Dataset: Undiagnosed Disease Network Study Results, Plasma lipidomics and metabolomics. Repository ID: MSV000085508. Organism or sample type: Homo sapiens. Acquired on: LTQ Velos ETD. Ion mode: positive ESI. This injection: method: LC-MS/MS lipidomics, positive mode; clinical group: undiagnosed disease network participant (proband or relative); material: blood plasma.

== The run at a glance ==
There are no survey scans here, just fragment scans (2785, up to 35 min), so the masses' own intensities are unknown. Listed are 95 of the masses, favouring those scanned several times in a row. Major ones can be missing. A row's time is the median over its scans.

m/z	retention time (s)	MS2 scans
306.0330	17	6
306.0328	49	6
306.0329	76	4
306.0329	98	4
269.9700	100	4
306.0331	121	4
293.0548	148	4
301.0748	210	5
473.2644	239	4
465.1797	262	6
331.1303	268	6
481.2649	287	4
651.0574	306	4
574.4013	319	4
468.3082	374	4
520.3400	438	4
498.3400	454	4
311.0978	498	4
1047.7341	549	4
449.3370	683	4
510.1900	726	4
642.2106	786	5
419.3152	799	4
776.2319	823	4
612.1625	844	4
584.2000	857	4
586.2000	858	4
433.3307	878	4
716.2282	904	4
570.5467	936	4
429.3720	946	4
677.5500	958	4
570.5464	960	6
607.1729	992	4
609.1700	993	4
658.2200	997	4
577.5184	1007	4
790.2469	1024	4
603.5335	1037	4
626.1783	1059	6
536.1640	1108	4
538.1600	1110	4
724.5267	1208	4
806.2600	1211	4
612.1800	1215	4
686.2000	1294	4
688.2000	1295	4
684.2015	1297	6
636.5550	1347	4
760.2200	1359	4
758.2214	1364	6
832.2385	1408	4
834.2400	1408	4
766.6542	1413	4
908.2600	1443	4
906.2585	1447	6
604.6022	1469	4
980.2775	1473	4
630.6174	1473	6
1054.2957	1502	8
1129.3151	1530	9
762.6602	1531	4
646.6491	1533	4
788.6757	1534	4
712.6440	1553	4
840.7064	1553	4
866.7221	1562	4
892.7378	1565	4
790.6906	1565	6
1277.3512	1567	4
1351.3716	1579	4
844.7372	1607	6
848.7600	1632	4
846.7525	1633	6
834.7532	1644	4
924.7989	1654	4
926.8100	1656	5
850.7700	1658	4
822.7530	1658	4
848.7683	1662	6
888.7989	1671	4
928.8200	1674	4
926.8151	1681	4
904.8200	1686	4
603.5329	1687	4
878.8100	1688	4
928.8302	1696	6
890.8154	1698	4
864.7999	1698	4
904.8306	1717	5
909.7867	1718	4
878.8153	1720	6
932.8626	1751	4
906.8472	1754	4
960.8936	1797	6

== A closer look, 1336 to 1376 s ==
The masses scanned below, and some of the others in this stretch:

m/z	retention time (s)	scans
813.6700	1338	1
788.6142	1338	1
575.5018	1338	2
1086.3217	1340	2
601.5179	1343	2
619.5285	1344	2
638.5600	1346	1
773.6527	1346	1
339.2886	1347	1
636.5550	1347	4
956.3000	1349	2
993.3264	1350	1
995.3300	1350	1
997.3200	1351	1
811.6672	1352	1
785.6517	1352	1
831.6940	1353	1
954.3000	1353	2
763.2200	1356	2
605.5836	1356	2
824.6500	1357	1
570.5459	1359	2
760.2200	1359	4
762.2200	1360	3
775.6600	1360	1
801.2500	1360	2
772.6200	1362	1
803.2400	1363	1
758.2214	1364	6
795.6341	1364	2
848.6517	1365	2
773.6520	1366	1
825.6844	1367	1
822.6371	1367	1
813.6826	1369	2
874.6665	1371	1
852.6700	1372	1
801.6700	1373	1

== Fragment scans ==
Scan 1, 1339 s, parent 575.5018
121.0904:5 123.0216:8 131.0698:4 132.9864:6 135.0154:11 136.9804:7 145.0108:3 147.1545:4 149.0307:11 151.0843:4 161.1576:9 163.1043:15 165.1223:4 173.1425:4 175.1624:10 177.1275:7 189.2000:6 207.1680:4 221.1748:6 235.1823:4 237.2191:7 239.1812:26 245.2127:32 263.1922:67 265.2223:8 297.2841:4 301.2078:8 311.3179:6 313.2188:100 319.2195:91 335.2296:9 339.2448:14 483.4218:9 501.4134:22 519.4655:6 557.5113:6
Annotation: Tentative composition C37H67O4+. This scan alone may not settle the call. Much of the strong signal is not assigned to this ion.

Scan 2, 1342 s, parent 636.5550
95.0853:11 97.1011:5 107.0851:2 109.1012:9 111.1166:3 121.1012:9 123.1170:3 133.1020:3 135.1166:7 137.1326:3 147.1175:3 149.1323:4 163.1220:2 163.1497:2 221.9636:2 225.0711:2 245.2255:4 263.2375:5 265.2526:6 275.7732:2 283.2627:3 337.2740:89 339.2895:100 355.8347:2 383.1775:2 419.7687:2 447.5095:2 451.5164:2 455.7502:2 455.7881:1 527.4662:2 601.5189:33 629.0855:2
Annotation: Fragments are those of a diacylglycerol. Mass fits DG 18:1_18:2, C39H70O5, as [M+NH4]+.
Peak formulas, by exact mass:
- 601.5189 C39H69O4+ loss of H2O + NH3
- 339.2895 C21H39O3+
- 337.2740 C21H37O3+
- 265.2526 C18H33O+
- 263.2375 C18H31O+
- 135.1166 C10H15+
- 121.1012 C9H13+
- 109.1012 C8H13+
- 97.1011 C7H13+
- 95.0853 C7H11+

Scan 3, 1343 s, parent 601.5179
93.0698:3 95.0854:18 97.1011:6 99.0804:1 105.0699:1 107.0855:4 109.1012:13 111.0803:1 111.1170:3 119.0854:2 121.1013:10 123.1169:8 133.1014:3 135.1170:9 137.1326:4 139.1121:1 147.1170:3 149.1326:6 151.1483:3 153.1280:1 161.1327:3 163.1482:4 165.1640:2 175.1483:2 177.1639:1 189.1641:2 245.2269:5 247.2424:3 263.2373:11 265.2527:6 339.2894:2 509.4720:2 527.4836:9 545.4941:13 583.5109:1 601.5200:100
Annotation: Comes out with scan 2, and the two masses fit one molecule, C39H70O5, as [M+NH4]+ there and [M+H-H2O]+ here. So this ion is probably C39H69O4+.
Peak formulas, by exact mass:
- 601.5200 C39H69O4+ precursor
- 583.5109 C39H67O3+ loss of H2O
- 545.4941 C36H65O3+ loss of C3H4O
- 527.4836 C36H63O2+ loss of C3H6O2
- 509.4720 C36H61O+ loss of C3H8O3
- 339.2894 C21H39O3+
- 265.2527 C18H33O+
- 263.2373 C18H31O+
- 247.2424 C18H31+
- 245.2269 C18H29+
- 189.1641 C14H21+
- 177.1639 C13H21+
- 175.1483 C13H19+
- 165.1640 C12H21+
- 163.1482 C12H19+
- 161.1327 C12H17+
- 153.1280 C10H17O+
- 151.1483 C11H19+
- 149.1326 C11H17+
- 147.1170 C11H15+
- 139.1121 C9H15O+
- 137.1326 C10H17+
- 135.1170 C10H15+
- 133.1014 C10H13+
- 123.1169 C9H15+
- 121.1013 C9H13+
- 119.0854 C9H11+
- 111.1170 C8H15+
- 111.0803 C7H11O+
- 109.1012 C8H13+
- 107.0855 C8H11+
- 105.0699 C8H9+
- 99.0804 C6H11O+
- 97.1011 C7H13+
- 95.0854 C7H11+
- 93.0698 C7H9+

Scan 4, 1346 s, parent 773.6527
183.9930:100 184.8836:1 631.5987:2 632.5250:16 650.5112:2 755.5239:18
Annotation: Probably PE-Cer 42:1;O2, C44H89N2O6P, as [M+H]+. This scan alone may not settle the call. (p = 0.79).
Peak formulas, by exact mass:
- 183.9930 C7H5O4P+•

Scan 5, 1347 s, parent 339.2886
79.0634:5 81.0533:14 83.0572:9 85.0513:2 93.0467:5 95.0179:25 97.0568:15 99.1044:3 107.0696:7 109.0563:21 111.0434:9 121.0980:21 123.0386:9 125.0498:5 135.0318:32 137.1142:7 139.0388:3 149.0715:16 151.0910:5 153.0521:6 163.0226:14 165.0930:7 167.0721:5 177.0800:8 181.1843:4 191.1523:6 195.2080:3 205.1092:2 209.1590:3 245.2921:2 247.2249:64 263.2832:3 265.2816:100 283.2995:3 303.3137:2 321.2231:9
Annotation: Composition C21H39O3+; not identified further. This scan alone may not settle the call. Much of the strong signal is not assigned to this ion.

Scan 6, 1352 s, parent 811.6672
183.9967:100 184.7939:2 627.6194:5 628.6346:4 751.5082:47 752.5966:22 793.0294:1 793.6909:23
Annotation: Tentative composition C47H92N2O6P+. This scan alone may not settle the call. Much of the strong signal is not assigned to this ion.

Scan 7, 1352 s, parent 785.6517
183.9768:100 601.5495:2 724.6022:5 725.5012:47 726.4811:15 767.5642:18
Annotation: Tentative composition C45H90N2O6P+. This scan alone may not settle the call.

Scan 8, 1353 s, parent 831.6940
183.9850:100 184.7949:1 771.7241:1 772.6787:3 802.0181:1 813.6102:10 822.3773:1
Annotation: Tentative composition C47H96N2O7P+. This scan alone may not settle the call. Much of the strong signal is not assigned to this ion.

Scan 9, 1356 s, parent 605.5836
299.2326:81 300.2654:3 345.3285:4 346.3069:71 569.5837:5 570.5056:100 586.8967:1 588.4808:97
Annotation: Likely inorganic or metal-containing ion. This scan alone may not settle the call. (p = 0.78)

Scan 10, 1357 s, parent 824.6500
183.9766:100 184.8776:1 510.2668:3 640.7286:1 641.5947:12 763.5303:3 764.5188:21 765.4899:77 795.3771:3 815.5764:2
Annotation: Tentative composition C48H91NO7P+. This scan alone may not settle the call.

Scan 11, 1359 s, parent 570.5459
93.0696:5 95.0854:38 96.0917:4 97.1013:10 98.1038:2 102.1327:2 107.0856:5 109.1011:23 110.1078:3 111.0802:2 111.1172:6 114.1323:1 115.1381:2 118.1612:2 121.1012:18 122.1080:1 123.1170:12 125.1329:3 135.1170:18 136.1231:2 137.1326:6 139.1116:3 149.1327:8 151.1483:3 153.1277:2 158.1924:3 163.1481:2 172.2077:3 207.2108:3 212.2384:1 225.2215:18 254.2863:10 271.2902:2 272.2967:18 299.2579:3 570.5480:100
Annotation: Fragments with one fitting formula: 163.1481 C12H19+, 151.1483 C11H19+, 149.1327 C11H17+, 139.1116 C9H15O+, 137.1326 C10H17+, 135.1170 C10H15+, 125.1329 C9H17+, 123.1170 C9H15+, 121.1012 C9H13+, 111.1172 C8H15+, 111.0802 C7H11O+, 109.1011 C8H13+, 107.0856 C8H11+, 97.1013 C7H13+, 95.0854 C7H11+, 93.0696 C7H9+.

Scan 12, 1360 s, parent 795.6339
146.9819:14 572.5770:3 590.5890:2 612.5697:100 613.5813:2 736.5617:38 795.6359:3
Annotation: Ion C44H89N2NaO6P+, likely [M+Na]+ of C44H89N2O6P; structure open. (p = 0.77).
Peak formulas, by exact mass:
- 795.6359 C44H89N2NaO6P+ precursor
- 736.5617 C41H80NNaO6P+ loss of C3H9N
- 146.9819 C2H5NaO4P+

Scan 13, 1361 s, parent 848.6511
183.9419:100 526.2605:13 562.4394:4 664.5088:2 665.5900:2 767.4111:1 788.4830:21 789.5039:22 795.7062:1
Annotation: Tentative composition C50H91NO7P+. This scan alone may not settle the call. Much of the strong signal is not assigned to this ion.

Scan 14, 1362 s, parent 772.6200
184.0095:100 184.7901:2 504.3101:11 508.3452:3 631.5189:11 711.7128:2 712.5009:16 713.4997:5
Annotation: Tentative composition C44H87NO7P+. Much of the strong signal is not assigned to this ion.

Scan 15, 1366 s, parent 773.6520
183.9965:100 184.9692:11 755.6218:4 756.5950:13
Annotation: Comes out with scan 12, and the two masses fit one molecule, C44H89N2O6P, as [M+Na]+ there and [M+H]+ here. So this ion is probably C44H90N2O6P+.

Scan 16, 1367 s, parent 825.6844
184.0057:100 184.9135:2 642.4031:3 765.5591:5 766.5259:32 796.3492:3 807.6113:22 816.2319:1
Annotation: Tentative composition C48H94N2O6P+. This scan alone may not settle the call.

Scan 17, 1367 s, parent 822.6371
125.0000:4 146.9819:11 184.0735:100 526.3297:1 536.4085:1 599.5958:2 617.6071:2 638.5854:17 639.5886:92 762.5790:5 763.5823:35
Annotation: A weak lead: PC O-40:5, C48H88NO7P, [M+H]+. (p = 0.56).
Peak formulas, by exact mass:
- 762.5790 C45H81NO6P+ loss of C3H8O
- 639.5886 C47H75+
- 638.5854 C43H76NO2+
- 184.0735 C5H15NO4P+

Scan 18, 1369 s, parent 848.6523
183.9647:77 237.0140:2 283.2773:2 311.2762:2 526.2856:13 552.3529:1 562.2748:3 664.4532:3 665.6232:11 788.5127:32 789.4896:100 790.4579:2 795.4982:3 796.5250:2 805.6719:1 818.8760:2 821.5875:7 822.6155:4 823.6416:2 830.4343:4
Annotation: Composition C50H91NO7P+; not identified further. This scan alone may not settle the call. Much of the strong signal is not assigned to this ion.

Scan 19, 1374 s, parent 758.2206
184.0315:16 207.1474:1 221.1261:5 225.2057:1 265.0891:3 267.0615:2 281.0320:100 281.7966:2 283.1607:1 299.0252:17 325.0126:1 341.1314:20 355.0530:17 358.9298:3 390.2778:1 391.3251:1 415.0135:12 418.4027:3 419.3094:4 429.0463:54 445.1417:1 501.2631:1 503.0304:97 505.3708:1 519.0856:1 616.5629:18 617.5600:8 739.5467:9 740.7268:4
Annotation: Likely siloxane background ion. This scan alone may not settle the call. (p = 0.93)

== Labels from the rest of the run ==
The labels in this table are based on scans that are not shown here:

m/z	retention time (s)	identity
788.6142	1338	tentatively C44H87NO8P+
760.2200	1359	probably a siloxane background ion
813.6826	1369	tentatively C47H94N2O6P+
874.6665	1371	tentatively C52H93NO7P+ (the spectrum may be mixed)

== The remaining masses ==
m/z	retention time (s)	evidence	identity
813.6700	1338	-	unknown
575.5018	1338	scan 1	tentatively C37H67O4+ (the spectrum may be mixed)
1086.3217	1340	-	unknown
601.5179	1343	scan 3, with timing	probably [M+H-H2O]+ of the molecule that gives 636.5550 (DG 18:1_18:2)
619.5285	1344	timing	probably [M+H]+ of the molecule that gives 636.5550 (DG 18:1_18:2)
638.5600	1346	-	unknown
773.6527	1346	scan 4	likely PE-Cer 42:1;O2, C44H89N2O6P [M+H]+
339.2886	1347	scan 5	probably C21H39O3+ (the spectrum may be mixed)
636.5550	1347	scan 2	DG 18:1_18:2, C39H70O5 [M+NH4]+
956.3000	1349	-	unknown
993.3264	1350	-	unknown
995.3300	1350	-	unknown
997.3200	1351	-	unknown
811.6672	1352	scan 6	tentatively C47H92N2O6P+ (the spectrum may be mixed)
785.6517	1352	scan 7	tentatively C45H90N2O6P+
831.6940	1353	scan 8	tentatively C47H96N2O7P+ (the spectrum may be mixed)
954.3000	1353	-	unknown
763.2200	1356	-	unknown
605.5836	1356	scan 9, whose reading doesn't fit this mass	unknown
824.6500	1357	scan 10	tentatively C48H91NO7P+
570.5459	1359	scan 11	unknown
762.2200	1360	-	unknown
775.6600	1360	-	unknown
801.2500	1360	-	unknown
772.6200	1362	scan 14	tentatively C44H87NO7P+ (the spectrum may be mixed)
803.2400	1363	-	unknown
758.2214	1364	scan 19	probably a siloxane background ion
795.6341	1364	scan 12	probably C44H89N2O6P [M+Na]+
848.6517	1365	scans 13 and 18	tentatively C50H91NO7P+ (the spectrum may be mixed)
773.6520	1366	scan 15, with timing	probably [M+H]+ of the molecule that gives 795.6341 (C44H89N2O6P)
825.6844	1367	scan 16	tentatively C48H94N2O6P+
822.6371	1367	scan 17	tentatively PC O-40:5, C48H88NO7P [M+H]+
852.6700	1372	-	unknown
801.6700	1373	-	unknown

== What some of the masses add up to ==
- At 1347 s, 3 masses probably come from one molecule, DG 18:1_18:2 (C39H70O5): 636.5550 [M+NH4]+, 619.5285 [M+H]+ and 601.5179 [M+H-H2O]+.
- At 1364 s, 2 masses probably come from one molecule, C44H89N2O6P: 795.6341 [M+Na]+ and 773.6520 [M+H]+.